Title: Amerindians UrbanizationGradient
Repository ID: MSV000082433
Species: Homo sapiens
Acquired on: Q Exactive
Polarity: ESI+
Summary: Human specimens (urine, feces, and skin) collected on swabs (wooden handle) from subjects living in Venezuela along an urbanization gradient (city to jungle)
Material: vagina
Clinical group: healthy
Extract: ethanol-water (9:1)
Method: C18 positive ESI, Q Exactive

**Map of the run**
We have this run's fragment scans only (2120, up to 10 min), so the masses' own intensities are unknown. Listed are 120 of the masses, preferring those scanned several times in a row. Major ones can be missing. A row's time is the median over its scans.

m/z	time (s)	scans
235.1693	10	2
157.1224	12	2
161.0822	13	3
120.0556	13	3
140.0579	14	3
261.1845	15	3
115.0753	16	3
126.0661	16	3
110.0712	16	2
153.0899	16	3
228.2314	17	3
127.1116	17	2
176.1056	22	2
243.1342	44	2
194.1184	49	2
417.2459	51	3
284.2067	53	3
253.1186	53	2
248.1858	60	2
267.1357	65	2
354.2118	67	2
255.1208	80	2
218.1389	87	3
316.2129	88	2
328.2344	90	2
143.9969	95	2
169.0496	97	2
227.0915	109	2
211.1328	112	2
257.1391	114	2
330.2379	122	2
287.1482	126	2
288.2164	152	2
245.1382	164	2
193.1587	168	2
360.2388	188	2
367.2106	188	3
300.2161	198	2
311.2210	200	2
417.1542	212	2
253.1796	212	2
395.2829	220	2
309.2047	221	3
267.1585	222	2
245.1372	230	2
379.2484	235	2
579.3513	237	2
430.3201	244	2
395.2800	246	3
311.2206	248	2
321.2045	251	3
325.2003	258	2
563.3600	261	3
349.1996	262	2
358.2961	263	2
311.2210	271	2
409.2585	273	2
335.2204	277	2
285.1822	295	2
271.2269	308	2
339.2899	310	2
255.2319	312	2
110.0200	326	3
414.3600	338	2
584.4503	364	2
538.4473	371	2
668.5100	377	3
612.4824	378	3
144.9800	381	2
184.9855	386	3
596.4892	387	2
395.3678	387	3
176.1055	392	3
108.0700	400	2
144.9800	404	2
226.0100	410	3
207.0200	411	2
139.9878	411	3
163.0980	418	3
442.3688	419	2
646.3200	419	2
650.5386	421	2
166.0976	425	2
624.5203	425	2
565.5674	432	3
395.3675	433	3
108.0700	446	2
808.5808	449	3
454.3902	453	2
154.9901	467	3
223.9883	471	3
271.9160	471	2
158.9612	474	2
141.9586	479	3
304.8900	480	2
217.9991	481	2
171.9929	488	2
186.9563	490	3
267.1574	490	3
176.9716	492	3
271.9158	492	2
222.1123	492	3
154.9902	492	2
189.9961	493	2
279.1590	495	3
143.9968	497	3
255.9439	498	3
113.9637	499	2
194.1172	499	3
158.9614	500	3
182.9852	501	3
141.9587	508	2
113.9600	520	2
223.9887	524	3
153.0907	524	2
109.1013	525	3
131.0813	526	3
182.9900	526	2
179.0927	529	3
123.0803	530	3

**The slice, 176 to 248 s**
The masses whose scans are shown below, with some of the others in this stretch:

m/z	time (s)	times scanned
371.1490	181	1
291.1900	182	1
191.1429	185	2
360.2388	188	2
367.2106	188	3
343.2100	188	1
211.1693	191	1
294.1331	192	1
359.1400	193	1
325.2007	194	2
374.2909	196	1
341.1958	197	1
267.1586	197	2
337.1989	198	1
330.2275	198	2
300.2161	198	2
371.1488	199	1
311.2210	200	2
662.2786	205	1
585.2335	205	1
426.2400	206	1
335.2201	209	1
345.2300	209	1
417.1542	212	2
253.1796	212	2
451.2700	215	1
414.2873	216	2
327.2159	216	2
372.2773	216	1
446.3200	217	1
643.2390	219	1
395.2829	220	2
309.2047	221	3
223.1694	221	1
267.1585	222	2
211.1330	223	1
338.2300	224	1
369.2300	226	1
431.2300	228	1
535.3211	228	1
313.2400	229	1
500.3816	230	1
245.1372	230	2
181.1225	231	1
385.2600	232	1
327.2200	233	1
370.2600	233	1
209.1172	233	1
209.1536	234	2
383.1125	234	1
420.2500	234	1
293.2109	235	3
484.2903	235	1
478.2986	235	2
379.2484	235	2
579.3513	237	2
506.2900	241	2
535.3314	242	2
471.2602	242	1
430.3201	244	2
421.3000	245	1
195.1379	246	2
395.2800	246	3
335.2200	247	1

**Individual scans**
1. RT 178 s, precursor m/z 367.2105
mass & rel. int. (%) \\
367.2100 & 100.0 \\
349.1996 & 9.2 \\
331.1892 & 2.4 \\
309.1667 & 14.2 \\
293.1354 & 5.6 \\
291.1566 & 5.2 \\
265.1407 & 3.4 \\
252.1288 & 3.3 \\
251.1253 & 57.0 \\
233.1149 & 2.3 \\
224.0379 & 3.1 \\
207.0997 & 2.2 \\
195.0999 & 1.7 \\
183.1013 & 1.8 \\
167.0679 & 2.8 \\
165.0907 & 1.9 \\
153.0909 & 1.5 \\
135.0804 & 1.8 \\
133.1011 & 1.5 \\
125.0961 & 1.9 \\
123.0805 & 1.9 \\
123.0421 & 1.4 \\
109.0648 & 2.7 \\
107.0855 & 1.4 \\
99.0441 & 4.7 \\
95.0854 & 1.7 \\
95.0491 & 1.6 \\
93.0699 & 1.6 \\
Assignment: Probably not a sample metabolite as such: magnesium adduct ion, MgC16H36O5Cl+. Estimated probability 0.67.

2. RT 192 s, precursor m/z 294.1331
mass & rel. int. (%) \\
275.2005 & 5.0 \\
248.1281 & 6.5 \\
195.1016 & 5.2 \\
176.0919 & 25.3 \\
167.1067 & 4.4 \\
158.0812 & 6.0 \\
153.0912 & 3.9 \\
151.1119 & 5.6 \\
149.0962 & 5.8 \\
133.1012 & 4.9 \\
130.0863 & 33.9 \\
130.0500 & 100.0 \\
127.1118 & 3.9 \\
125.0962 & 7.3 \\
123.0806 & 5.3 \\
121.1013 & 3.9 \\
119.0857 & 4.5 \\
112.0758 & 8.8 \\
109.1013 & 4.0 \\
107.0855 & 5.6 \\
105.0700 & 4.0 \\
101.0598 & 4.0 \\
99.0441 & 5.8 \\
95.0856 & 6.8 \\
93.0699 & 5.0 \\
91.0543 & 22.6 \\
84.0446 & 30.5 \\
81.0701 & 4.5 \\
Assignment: C15H20NO5+; most likely C15H19NO5 as [M+H]+. No structure assigned. Estimated probability 0.98. Class: Carboxylic acids and derivatives.
Peaks:
  81.0701 C6H9+
  84.0446 C4H6NO+
  91.0543 C7H7+
  93.0699 C7H9+
  95.0856 C7H11+
  99.0441 C5H7O2+
  101.0598 C5H9O2+
  105.0700 C8H9+
  107.0855 C8H11+
  112.0758 C6H10NO+
  119.0857 C9H11+
  123.0806 C8H11O+
  125.0962 C8H13O+
  130.0500 C5H8NO3+
  130.0863 C6H12NO2+
  149.0962 C10H13O+
  151.1119 C10H15O+
  158.0812 C7H12NO3+
  167.1067 C10H15O2+
  176.0919 C7H14NO4+
  195.1016 C11H15O3+
  248.1281 C14H18NO3+
Possible structures for C15H19NO5 [M+H]+ (probability):
  5-ethoxy-5-oxo-2-[(2-phenylacetyl)amino]pentanoic acid, CCOC(=O)CCC(NC(=O)Cc1ccccc1)C(=O)O: 36%
  not listed: 64%

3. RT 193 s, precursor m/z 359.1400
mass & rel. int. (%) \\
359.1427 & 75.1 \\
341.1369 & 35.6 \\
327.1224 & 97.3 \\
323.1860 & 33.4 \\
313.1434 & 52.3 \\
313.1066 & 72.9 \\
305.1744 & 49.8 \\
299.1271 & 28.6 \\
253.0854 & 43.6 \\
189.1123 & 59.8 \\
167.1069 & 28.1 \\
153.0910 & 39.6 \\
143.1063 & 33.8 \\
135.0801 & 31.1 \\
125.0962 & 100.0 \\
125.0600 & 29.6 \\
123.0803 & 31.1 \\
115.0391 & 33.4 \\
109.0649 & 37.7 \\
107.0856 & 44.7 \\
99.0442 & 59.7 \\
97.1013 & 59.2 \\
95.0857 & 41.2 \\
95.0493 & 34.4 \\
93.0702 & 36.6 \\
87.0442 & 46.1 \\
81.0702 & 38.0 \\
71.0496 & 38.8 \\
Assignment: Fragments with one fitting formula: 125.0962 C8H13O+, 125.0600 C7H9O2+, 115.0391 C5H7O3+, 109.0649 C7H9O+, 107.0856 C8H11+, 99.0442 C5H7O2+, 97.1013 C7H13+, 95.0857 C7H11+, 95.0493 C6H7O+, 93.0702 C7H9+, 87.0442 C4H7O2+, 81.0702 C6H9+, 71.0496 C4H7O+. No formula scored well. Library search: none.

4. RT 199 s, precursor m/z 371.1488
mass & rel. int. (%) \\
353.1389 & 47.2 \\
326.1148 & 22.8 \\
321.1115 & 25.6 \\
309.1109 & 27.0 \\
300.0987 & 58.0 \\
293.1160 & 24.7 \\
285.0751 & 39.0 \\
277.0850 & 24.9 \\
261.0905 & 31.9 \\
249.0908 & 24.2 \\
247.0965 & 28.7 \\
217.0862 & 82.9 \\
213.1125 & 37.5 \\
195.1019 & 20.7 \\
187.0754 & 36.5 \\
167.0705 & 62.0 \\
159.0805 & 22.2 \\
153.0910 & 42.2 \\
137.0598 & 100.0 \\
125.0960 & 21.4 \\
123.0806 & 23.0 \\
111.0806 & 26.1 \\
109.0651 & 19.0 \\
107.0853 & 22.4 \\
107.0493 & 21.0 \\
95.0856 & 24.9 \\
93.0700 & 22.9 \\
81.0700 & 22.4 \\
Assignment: Precursor ion composition C21H23O6+; no structure assigned.
Peaks:
  81.0700 C6H9+
  93.0700 C7H9+
  95.0856 C7H11+
  107.0493 C7H7O+
  107.0853 C8H11+
  109.0651 C7H9O+
  111.0806 C7H11O+
  123.0806 C8H11O+
  125.0960 C8H13O+
  137.0598 C8H9O2+
  153.0910 C9H13O2+
  159.0805 C11H11O+
  167.0705 C9H11O3+
  187.0754 C12H11O2+
  195.1019 C11H15O3+
  213.1125 C11H17O4+
  217.0862 C13H13O3+
  247.0965 C14H15O4+
  249.0908 C17H13O2+
  261.0905 C18H13O2+
  277.0850 C18H13O3+
  285.0751 C16H13O5+
  293.1160 C19H17O3+
  300.0987 C17H16O5+•
  309.1109 C19H17O4+
  321.1115 C20H17O4+
  326.1148 C19H18O5+•
  353.1389 C21H21O5+

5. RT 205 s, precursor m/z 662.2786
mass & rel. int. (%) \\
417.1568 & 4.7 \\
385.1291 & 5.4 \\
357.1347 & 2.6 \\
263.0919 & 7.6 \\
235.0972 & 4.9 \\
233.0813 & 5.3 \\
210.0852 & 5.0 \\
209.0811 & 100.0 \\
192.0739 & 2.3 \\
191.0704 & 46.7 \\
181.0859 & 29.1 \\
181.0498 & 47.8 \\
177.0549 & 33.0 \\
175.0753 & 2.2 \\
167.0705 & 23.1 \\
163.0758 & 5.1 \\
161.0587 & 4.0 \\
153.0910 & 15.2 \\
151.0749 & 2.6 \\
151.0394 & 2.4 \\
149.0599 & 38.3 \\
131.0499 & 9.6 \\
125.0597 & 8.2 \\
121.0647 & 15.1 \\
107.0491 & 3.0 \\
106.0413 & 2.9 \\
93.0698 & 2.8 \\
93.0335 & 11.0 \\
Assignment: C33H44NO13+; most likely C33H40O13 as [M+NH4]+. No structure assigned. Estimated probability 1.00.
Peaks:
  93.0335 C6H5O+
  121.0647 C8H9O+
  125.0597 C7H9O2+
  131.0499 C9H7O+
  149.0599 C9H9O2+
  153.0910 C9H13O2+
  163.0758 C10H11O2+
  167.0705 C9H11O3+
  177.0549 C10H9O3+
  181.0498 C9H9O4+
  181.0859 C10H13O3+
  191.0704 C11H11O3+
  209.0811 C11H13O4+
  233.0813 C13H13O4+
  235.0972 C13H15O4+
  263.0919 C14H15O5+
  385.1291 C21H21O7+
  417.1568 C22H25O8+

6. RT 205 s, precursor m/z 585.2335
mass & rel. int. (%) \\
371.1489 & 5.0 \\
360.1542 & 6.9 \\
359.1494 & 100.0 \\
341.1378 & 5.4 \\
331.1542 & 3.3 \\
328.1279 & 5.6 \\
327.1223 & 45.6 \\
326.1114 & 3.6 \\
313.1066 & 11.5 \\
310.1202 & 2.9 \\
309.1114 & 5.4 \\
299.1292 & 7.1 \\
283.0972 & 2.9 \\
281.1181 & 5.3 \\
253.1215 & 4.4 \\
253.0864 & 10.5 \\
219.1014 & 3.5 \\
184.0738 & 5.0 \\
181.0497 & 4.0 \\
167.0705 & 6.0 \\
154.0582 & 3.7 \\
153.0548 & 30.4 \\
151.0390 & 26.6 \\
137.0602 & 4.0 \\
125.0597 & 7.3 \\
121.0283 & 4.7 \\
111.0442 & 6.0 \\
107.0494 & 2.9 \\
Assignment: C31H37O11+; most likely C31H36O11 as [M+H]+. No structure assigned. Estimated probability 0.86.
Peaks:
  111.0442 C6H7O2+
  121.0283 C7H5O2+
  125.0597 C7H9O2+
  151.0390 C8H7O3+
  153.0548 C8H9O3+
  167.0705 C9H11O3+
  253.0864 C16H13O3+
  253.1215 C17H17O2+
  281.1181 C18H17O3+
  299.1292 C18H19O4+
  309.1114 C19H17O4+
  313.1066 C18H17O5+
  327.1223 C19H19O5+
  341.1378 C20H21O5+
  359.1494 C20H23O6+
  371.1489 C21H23O6+
Possible structures for C31H36O11 [M+H]+ (probability):
  COc1cc(C(=O)C(CO)Oc2c(OC)cc(C3Oc4c(OC)cc(CCCO)cc4C3CO)cc2OC)ccc1O (in silico): 17%
  COC1=CC2(C=C(OC)C1=O)C(CO)C(c1ccc(O)c(OC)c1)OC2C(CO)Oc1ccc(C=CCO)cc1OC: 3%
  not listed: 80%

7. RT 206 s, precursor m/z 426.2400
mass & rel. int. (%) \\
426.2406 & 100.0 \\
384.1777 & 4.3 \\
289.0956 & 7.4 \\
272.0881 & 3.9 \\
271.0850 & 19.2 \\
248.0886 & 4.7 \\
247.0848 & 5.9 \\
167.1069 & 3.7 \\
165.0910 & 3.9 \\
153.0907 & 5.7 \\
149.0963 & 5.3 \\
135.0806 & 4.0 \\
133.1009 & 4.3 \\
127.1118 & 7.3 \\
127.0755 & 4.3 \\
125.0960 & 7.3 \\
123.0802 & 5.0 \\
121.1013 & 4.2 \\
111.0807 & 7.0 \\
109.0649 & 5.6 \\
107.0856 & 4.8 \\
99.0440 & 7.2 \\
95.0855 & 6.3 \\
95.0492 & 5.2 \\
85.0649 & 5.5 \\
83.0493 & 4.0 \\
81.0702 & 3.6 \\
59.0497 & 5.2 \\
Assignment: Fragments with one fitting formula: 149.0963 C10H13O+, 135.0806 C9H11O+, 127.0755 C7H11O2+, 111.0807 C7H11O+, 107.0856 C8H11+, 95.0855 C7H11+, 83.0493 C5H7O+, 81.0702 C6H9+, 59.0497 C3H7O+. No formula scored well. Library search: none.

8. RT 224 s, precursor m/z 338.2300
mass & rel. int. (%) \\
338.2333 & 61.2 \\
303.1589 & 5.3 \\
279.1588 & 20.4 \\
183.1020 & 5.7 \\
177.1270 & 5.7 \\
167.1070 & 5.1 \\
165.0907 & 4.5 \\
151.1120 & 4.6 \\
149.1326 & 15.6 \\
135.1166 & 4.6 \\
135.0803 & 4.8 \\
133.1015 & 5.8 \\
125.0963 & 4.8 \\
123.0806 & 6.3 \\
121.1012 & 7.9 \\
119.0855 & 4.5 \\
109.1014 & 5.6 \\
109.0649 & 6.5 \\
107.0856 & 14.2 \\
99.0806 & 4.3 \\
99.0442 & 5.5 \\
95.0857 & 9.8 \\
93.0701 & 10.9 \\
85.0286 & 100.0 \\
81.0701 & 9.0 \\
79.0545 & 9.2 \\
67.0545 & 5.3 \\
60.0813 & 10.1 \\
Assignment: C19H32NO4+; most likely C19H31NO4 as [M+H]+. No structure assigned. Estimated probability 0.80.
Peaks:
  60.0813 C3H10N+
  67.0545 C5H7+
  79.0545 C6H7+
  81.0701 C6H9+
  85.0286 C4H5O2+
  93.0701 C7H9+
  95.0857 C7H11+
  99.0442 C5H7O2+
  99.0806 C6H11O+
  107.0856 C8H11+
  109.0649 C7H9O+
  109.1014 C8H13+
  119.0855 C9H11+
  123.0806 C8H11O+
  125.0963 C8H13O+
  135.0803 C9H11O+
  135.1166 C10H15+
  149.1326 C11H17+
  151.1120 C10H15O+
  165.0907 C10H13O2+
  167.1070 C10H15O2+
  177.1270 C12H17O+
  183.1020 C10H15O3+
  279.1588 C16H23O4+
  338.2333 precursor

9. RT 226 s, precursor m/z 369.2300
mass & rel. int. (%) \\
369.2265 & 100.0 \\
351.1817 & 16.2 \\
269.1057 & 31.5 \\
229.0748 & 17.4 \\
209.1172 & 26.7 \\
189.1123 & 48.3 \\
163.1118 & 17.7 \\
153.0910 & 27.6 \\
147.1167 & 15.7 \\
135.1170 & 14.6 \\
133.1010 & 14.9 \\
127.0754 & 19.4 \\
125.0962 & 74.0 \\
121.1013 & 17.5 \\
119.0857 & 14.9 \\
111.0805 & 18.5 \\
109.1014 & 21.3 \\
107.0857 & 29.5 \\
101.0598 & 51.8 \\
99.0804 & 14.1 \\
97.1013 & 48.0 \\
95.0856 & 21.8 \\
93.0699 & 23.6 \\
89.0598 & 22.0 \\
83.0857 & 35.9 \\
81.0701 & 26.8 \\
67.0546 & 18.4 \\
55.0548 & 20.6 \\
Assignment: Fragments with one fitting formula: 147.1167 C11H15+, 135.1170 C10H15+, 119.0857 C9H11+, 109.1014 C8H13+, 107.0857 C8H11+, 97.1013 C7H13+, 95.0856 C7H11+, 93.0699 C7H9+, 89.0598 C4H9O2+, 83.0857 C6H11+, 81.0701 C6H9+, 67.0546 C5H7+, 55.0548 C4H7+. Possible markers: 89.0598 (polyethylene glycol unit). No formula scored well. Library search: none.

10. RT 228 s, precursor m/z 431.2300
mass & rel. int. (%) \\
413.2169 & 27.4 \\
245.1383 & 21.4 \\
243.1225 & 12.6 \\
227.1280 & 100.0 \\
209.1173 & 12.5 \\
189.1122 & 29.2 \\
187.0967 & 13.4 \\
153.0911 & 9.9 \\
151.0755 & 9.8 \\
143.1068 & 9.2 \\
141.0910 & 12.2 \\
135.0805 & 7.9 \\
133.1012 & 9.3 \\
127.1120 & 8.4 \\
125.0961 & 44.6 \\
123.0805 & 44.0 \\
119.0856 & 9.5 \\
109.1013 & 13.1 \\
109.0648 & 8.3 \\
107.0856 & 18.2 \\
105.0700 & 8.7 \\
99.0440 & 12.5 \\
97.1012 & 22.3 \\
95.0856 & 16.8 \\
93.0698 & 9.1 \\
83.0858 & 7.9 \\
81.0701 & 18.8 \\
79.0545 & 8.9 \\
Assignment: Ion formula probably C21H35O9+.
Peaks:
  79.0545 C6H7+
  81.0701 C6H9+
  83.0858 C6H11+
  93.0698 C7H9+
  95.0856 C7H11+
  97.1012 C7H13+
  99.0440 C5H7O2+
  105.0700 C8H9+
  107.0856 C8H11+
  109.0648 C7H9O+
  109.1013 C8H13+
  119.0856 C9H11+
  123.0805 C8H11O+
  125.0961 C8H13O+
  127.1120 C8H15O+
  135.0805 C9H11O+
  141.0910 C8H13O2+
  143.1068 C8H15O2+
  151.0755 C9H11O2+
  153.0911 C9H13O2+
  187.0967 C9H15O4+
  189.1122 C9H17O4+
  209.1173 C12H17O3+
  227.1280 C12H19O4+
  243.1225 C12H19O5+
  245.1383 C12H21O5+
  413.2169 C21H33O8+

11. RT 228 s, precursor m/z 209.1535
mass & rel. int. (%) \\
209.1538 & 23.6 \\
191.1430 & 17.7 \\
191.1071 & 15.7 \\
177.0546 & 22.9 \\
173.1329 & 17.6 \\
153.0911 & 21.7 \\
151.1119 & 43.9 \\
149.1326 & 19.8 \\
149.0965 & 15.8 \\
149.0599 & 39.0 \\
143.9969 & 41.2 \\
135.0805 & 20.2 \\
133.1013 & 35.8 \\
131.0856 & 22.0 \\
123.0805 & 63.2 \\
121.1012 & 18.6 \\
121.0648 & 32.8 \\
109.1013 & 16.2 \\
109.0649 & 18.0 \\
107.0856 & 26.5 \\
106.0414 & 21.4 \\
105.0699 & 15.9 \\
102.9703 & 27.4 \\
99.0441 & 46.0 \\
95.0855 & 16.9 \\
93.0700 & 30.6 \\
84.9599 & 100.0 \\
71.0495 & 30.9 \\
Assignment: C13H21O2+; most likely C13H20O2 as [M+H]+. No structure assigned. Estimated probability 0.79.
Peaks:
  71.0495 C4H7O+
  93.0700 C7H9+
  95.0855 C7H11+
  99.0441 C5H7O2+
  105.0699 C8H9+
  106.0414 C7H6O+•
  107.0856 C8H11+
  109.0649 C7H9O+
  109.1013 C8H13+
  121.0648 C8H9O+
  123.0805 C8H11O+
  131.0856 C10H11+
  135.0805 C9H11O+
  149.0965 C10H13O+
  149.1326 C11H17+
  151.1119 C10H15O+
  153.0911 C9H13O2+
  173.1329 C13H17+
  191.1430 C13H19O+
  209.1538 precursor
Possible structures for C13H20O2 [M+H]+ (probability):
  CC(=O)C=CC12OC1(C)CCCC2(C)C: 10%
  CC(=O)C=CC1C(C)=CC(O)CC1(C)C: 6%
  not listed: 84%

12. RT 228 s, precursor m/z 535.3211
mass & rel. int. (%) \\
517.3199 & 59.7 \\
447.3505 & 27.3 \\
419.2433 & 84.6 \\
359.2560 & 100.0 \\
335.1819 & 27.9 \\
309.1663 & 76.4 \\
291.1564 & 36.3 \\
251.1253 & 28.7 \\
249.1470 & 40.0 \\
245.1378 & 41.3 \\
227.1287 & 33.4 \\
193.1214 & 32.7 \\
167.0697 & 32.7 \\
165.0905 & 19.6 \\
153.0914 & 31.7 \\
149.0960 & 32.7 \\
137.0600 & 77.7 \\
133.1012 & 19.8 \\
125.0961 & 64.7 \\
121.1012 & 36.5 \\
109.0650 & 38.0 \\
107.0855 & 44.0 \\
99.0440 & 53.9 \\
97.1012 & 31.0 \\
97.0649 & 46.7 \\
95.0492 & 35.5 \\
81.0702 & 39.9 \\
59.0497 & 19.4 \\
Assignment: Fragments with one fitting formula: 109.0650 C7H9O+, 107.0855 C8H11+, 97.1012 C7H13+, 97.0649 C6H9O+, 81.0702 C6H9+, 59.0497 C3H7O+. Candidate ion formulas, none certain: C25H47N2O10+ 0.10. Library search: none.

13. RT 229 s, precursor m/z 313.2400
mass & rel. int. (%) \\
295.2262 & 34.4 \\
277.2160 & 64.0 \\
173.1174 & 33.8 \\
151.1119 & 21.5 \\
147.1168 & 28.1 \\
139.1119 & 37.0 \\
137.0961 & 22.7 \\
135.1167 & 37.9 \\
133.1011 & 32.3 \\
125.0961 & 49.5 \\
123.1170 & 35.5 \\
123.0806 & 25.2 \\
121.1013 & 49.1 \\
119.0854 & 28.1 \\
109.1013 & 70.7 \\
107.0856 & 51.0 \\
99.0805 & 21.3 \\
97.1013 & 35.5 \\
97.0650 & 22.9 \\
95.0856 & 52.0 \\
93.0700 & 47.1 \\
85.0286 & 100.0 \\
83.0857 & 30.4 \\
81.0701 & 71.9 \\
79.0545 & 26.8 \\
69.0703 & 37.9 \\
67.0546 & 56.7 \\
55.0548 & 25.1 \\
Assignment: Fragments with one fitting formula: 135.1167 C10H15+, 123.1170 C9H15+, 109.1013 C8H13+, 107.0856 C8H11+, 97.1013 C7H13+, 97.0650 C6H9O+, 95.0856 C7H11+, 93.0700 C7H9+, 85.0286 C4H5O2+, 83.0857 C6H11+, 81.0701 C6H9+, 79.0545 C6H7+, 69.0703 C5H9+, 67.0546 C5H7+, 55.0548 C4H7+. No formula scored well. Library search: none.

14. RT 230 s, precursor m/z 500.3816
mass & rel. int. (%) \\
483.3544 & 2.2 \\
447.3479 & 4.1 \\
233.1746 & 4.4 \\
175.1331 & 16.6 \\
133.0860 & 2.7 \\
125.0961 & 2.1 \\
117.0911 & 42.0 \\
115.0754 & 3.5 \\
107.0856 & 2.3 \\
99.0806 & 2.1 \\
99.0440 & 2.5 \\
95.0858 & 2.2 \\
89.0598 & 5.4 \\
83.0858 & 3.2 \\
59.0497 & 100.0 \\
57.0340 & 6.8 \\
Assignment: Tentatively PPG (8), CC(O)COC(C)COC(C)COC(C)COC(C)COC(C)COC(C)COC(C)CO (C24H50O9, [M+NH4]+). Estimated probability 0.58.
Peaks:
  57.0340 C3H5O+
  59.0497 C3H7O+
  89.0598 C4H9O2+
  117.0911 C6H13O2+
  175.1331 C9H19O3+
  233.1746 C12H25O4+
Possible structures for C24H50O9 [M+NH4]+ (probability):
  PPG (8), CC(O)COC(C)COC(C)COC(C)COC(C)COC(C)COC(C)COC(C)CO: 58%
  CC(O)COC(C)COC(C)COC(C)COCC(C)OCC(C)OCC(C)OCC(C)O: 8%
  not listed: 34%

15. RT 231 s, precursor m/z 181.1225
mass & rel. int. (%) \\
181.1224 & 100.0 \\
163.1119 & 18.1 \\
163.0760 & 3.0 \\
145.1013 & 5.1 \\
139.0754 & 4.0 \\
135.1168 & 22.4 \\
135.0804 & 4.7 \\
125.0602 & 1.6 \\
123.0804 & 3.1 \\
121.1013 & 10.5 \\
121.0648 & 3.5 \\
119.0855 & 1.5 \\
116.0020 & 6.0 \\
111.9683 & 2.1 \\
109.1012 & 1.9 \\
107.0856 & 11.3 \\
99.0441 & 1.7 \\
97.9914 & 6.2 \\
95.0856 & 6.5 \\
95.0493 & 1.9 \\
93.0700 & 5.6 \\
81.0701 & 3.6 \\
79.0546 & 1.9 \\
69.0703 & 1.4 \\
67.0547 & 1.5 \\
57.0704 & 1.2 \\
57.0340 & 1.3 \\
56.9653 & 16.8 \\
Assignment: Tentatively Dihydroactinidiolide, CC1(C)CCCC2(C)OC(=O)C=C12 (C11H16O2, [M+H]+). Estimated probability 0.53.
Peaks:
  57.0340 C3H5O+
  57.0704 C4H9+
  67.0547 C5H7+
  69.0703 C5H9+
  79.0546 C6H7+
  81.0701 C6H9+
  93.0700 C7H9+
  95.0493 C6H7O+
  95.0856 C7H11+
  99.0441 C5H7O2+
  107.0856 C8H11+
  109.1012 C8H13+
  119.0855 C9H11+
  121.0648 C8H9O+
  123.0804 C8H11O+
  125.0602 C7H9O2+
  135.0804 C9H11O+
  135.1168 C10H15+
  139.0754 C8H11O2+
  145.1013 C11H13+
  163.1119 C11H15O+
  181.1224 precursor
Possible structures for C11H16O2 [M+H]+ (probability):
  Dihydroactinidiolide, CC1(C)CCCC2(C)OC(=O)C=C12: 53%
  6,6,8-trimethyl-2-oxabicyclo[3.3.1]non-7-en-3-one, CC1=CC(C)(C)C2CC(=O)OC1C2: 3%
  5-(but-3-en-1-yl)-3-propylfuran-2(5H)-one, C=CCCC1C=C(CCC)C(=O)O1: 3%
  not listed: 41%

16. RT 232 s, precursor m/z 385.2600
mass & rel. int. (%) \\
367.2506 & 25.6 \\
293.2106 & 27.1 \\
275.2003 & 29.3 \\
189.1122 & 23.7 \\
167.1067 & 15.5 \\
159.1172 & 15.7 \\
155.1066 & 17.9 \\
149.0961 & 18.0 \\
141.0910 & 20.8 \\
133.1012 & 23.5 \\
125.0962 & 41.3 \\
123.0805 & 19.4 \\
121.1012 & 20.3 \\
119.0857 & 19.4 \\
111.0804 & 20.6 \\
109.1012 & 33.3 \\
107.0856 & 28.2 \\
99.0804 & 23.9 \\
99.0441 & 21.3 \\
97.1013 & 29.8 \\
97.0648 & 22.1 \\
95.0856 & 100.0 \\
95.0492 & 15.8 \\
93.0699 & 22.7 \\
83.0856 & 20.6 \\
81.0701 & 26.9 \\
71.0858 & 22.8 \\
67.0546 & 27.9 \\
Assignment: Ion formula probably C21H37O6+. Estimated probability 0.74.
Peaks:
  67.0546 C5H7+
  71.0858 C5H11+
  81.0701 C6H9+
  83.0856 C6H11+
  93.0699 C7H9+
  95.0492 C6H7O+
  95.0856 C7H11+
  97.0648 C6H9O+
  97.1013 C7H13+
  99.0441 C5H7O2+
  99.0804 C6H11O+
  107.0856 C8H11+
  109.1012 C8H13+
  111.0804 C7H11O+
  119.0857 C9H11+
  123.0805 C8H11O+
  125.0962 C8H13O+
  141.0910 C8H13O2+
  149.0961 C10H13O+
  155.1066 C9H15O2+
  159.1172 C12H15+
  167.1067 C10H15O2+
  189.1122 C9H17O4+
  275.2003 C18H27O2+
  293.2106 C18H29O3+

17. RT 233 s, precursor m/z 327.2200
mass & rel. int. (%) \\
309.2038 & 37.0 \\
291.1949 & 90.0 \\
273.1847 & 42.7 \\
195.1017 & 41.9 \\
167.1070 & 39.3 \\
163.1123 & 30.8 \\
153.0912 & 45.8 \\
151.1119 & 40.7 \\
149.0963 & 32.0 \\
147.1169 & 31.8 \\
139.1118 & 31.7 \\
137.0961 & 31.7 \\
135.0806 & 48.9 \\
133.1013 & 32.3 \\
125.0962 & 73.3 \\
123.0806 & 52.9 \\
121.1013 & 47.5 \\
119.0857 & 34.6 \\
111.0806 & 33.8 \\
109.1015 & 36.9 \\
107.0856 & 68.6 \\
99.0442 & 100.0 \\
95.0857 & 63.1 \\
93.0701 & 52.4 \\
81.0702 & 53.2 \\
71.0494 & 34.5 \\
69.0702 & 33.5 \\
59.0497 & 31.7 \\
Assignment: Fragments with one fitting formula: 163.1123 C11H15O+, 151.1119 C10H15O+, 149.0963 C10H13O+, 147.1169 C11H15+, 135.0806 C9H11O+, 123.0806 C8H11O+, 119.0857 C9H11+, 111.0806 C7H11O+, 109.1015 C8H13+, 107.0856 C8H11+, 99.0442 C5H7O2+, 95.0857 C7H11+, 93.0701 C7H9+, 81.0702 C6H9+, 71.0494 C4H7O+, 69.0702 C5H9+, 59.0497 C3H7O+. No formula scored well. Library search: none.

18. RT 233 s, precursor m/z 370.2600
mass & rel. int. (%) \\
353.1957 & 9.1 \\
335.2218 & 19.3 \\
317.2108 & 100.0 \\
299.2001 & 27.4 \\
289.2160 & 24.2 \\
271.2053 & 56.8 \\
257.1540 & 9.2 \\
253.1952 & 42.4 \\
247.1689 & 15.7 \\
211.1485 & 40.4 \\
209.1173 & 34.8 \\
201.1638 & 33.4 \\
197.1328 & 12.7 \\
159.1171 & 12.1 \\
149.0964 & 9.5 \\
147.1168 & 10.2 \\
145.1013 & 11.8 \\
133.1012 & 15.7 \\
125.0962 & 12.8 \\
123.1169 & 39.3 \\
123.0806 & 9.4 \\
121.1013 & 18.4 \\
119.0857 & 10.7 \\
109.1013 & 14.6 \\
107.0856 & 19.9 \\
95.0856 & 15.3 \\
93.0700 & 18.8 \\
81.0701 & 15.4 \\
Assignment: Ion formula probably C20H36NO5+. Estimated probability 0.59.
Peaks:
  81.0701 C6H9+
  93.0700 C7H9+
  95.0856 C7H11+
  107.0856 C8H11+
  109.1013 C8H13+
  119.0857 C9H11+
  123.0806 C8H11O+
  123.1169 C9H15+
  125.0962 C8H13O+
  145.1013 C11H13+
  147.1168 C11H15+
  149.0964 C10H13O+
  159.1171 C12H15+
  197.1328 C15H17+
  201.1638 C15H21+
  209.1173 C12H17O3+
  253.1952 C19H25+
  257.1540 C17H21O2+
  271.2053 C19H27O+
  289.2160 C19H29O2+
  299.2001 C20H27O2+
  317.2108 C20H29O3+
  335.2218 C20H31O4+

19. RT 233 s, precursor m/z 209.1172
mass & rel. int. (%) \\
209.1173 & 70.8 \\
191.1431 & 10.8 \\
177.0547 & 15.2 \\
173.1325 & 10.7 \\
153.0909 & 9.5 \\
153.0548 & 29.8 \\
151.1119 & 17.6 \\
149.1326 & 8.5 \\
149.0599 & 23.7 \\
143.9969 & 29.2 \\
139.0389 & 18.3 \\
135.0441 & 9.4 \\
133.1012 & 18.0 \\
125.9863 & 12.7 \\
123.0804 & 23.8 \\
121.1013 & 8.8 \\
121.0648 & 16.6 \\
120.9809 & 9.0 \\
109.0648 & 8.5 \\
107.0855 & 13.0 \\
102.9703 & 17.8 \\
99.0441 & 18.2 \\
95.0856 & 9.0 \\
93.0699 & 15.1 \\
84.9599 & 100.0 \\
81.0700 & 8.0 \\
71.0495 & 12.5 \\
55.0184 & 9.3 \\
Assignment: Composition C12H17O3+; not identified further. Estimated probability 0.99.
Peaks:
  55.0184 C3H3O+
  71.0495 C4H7O+
  81.0700 C6H9+
  93.0699 C7H9+
  95.0856 C7H11+
  99.0441 C5H7O2+
  107.0855 C8H11+
  109.0648 C7H9O+
  121.0648 C8H9O+
  123.0804 C8H11O+
  135.0441 C8H7O2+
  139.0389 C7H7O3+
  149.0599 C9H9O2+
  151.1119 C10H15O+
  153.0548 C8H9O3+
  153.0909 C9H13O2+
  209.1173 precursor

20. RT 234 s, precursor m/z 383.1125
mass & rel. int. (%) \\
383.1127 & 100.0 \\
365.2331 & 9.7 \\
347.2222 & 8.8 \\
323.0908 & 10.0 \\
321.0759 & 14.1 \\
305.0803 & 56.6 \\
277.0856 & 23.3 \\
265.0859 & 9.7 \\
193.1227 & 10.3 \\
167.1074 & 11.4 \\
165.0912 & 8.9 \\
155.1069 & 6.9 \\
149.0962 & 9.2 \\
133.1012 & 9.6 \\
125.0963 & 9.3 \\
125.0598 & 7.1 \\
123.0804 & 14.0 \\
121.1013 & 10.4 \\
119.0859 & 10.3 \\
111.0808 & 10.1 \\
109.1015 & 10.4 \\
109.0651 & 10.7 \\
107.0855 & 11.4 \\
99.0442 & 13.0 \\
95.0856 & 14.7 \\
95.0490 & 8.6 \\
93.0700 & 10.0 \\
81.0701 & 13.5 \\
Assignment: Ion formula probably C21H19O7+. Estimated probability 0.78.
Peaks:
  81.0701 C6H9+
  93.0700 C7H9+
  95.0490 C6H7O+
  95.0856 C7H11+
  99.0442 C5H7O2+
  107.0855 C8H11+
  109.0651 C7H9O+
  111.0808 C7H11O+
  119.0859 C9H11+
  123.0804 C8H11O+
  125.0598 C7H9O2+
  149.0962 C10H13O+
  165.0912 C10H13O2+
  265.0859 C17H13O3+
  277.0856 C18H13O3+
  305.0803 C19H13O4+
  321.0759 C19H13O5+
  323.0908 C19H15O5+
  383.1127 precursor

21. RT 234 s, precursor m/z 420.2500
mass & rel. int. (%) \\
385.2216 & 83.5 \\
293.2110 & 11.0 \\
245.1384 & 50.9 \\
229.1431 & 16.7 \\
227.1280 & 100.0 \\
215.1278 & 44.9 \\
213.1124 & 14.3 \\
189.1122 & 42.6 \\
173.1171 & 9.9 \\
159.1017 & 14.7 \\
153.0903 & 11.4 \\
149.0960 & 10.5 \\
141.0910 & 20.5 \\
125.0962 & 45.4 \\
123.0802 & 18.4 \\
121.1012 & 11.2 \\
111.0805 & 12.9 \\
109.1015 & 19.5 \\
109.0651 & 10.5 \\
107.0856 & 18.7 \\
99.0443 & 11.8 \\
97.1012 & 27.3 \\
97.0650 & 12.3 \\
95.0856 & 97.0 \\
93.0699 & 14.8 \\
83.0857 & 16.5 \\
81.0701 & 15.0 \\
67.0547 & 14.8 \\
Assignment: Fragments with one fitting formula: 109.1015 C8H13+, 109.0651 C7H9O+, 107.0856 C8H11+, 99.0443 C5H7O2+, 97.1012 C7H13+, 97.0650 C6H9O+, 95.0856 C7H11+, 93.0699 C7H9+, 83.0857 C6H11+, 81.0701 C6H9+, 67.0547 C5H7+. No formula scored well. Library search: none.

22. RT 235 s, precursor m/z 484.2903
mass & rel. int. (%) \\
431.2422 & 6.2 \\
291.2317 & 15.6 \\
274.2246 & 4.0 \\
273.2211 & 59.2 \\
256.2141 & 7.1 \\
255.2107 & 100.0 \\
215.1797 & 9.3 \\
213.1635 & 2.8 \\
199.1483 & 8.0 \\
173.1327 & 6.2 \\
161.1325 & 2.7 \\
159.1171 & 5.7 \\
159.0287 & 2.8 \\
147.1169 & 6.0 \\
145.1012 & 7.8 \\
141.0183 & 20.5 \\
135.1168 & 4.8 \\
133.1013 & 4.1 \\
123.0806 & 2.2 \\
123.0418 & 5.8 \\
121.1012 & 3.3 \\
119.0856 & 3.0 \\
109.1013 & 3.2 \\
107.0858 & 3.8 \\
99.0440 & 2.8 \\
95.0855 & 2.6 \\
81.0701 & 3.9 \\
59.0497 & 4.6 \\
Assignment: Likely Androsterone glucuronide, CC12CCC3C(CCC4CC(OC5OC(C(=O)O)C(O)C(O)C5O)CCC43C)C1CCC2=O or a close isomer (C25H38O8, [M+NH4]+). Estimated probability 0.75. Class: Steroids and steroid derivatives.
Peaks:
  59.0497 C3H7O+
  135.1168 C10H15+
  141.0183 C6H5O4+
  145.1012 C11H13+
  147.1169 C11H15+
  159.1171 C12H15+
  173.1327 C13H17+
  199.1483 C15H19+
  215.1797 C16H23+
  255.2107 C19H27+
  273.2211 C19H29O+
  291.2317 C19H31O2+
  431.2422 C25H35O6+

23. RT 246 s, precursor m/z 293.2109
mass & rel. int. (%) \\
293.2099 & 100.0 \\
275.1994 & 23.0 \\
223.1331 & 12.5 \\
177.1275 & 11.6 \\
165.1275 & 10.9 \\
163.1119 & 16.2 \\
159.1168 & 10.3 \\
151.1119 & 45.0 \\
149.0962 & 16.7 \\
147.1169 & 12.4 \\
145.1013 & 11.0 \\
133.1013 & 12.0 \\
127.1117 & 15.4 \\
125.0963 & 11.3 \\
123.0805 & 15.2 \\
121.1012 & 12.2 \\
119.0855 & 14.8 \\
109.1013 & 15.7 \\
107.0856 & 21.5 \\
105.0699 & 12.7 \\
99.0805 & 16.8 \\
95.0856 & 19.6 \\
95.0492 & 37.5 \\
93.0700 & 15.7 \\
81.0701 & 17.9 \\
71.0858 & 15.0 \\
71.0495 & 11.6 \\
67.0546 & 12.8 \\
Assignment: Composition C18H29O3+; not identified further. Estimated probability 1.00.
Peaks:
  67.0546 C5H7+
  71.0495 C4H7O+
  71.0858 C5H11+
  81.0701 C6H9+
  93.0700 C7H9+
  95.0492 C6H7O+
  95.0856 C7H11+
  99.0805 C6H11O+
  105.0699 C8H9+
  107.0856 C8H11+
  109.1013 C8H13+
  119.0855 C9H11+
  123.0805 C8H11O+
  125.0963 C8H13O+
  127.1117 C8H15O+
  145.1013 C11H13+
  147.1169 C11H15+
  149.0962 C10H13O+
  151.1119 C10H15O+
  159.1168 C12H15+
  163.1119 C11H15O+
  165.1275 C11H17O+
  177.1275 C12H17O+
  223.1331 C13H19O3+
  275.1994 C18H27O2+
  293.2099 precursor

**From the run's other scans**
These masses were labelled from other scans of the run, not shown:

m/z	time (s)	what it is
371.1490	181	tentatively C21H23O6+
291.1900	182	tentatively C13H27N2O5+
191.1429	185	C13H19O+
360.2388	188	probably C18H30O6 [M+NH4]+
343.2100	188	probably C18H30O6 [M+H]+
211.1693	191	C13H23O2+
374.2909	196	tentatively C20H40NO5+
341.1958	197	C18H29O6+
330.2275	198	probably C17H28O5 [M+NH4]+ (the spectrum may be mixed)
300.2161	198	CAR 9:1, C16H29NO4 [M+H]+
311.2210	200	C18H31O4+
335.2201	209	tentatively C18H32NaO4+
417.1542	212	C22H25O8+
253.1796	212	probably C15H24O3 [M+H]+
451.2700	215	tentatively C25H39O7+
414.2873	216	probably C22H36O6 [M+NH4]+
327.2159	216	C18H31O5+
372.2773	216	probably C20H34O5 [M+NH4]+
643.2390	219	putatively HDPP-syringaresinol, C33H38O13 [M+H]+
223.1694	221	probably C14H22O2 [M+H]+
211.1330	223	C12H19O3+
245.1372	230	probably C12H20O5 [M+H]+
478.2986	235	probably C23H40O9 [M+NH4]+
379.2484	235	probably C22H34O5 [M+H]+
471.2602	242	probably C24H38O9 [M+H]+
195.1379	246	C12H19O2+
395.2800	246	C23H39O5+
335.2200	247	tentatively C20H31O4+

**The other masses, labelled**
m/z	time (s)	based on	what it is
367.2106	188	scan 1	probably a magnesium adduct ion
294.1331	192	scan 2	probably C15H19NO5 [M+H]+
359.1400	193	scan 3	unlabelled
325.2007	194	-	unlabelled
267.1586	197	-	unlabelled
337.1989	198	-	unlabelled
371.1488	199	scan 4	C21H23O6+
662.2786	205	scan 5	probably C33H40O13 [M+NH4]+
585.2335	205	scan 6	probably C31H36O11 [M+H]+
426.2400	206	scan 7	unlabelled
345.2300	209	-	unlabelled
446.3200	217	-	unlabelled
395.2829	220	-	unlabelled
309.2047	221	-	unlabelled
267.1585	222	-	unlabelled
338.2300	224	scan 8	probably C19H31NO4 [M+H]+
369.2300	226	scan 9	unlabelled
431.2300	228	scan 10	tentatively C21H35O9+
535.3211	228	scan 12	unlabelled
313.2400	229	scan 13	unlabelled
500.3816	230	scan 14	tentatively PPG (8), C24H50O9 [M+NH4]+, usually a lab contaminant
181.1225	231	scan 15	tentatively Dihydroactinidiolide, C11H16O2 [M+H]+
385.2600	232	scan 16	tentatively C21H37O6+
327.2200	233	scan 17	unlabelled
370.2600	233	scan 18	tentatively C20H36NO5+
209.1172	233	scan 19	C12H17O3+
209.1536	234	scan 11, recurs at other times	probably C13H20O2 [M+H]+ (perhaps background, or a peak's tail)
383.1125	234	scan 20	tentatively C21H19O7+
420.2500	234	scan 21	unlabelled
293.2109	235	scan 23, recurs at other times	C18H29O3+ (perhaps background, or a peak's tail)
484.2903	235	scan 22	likely Androsterone glucuronide or an isomer, C25H38O8 [M+NH4]+
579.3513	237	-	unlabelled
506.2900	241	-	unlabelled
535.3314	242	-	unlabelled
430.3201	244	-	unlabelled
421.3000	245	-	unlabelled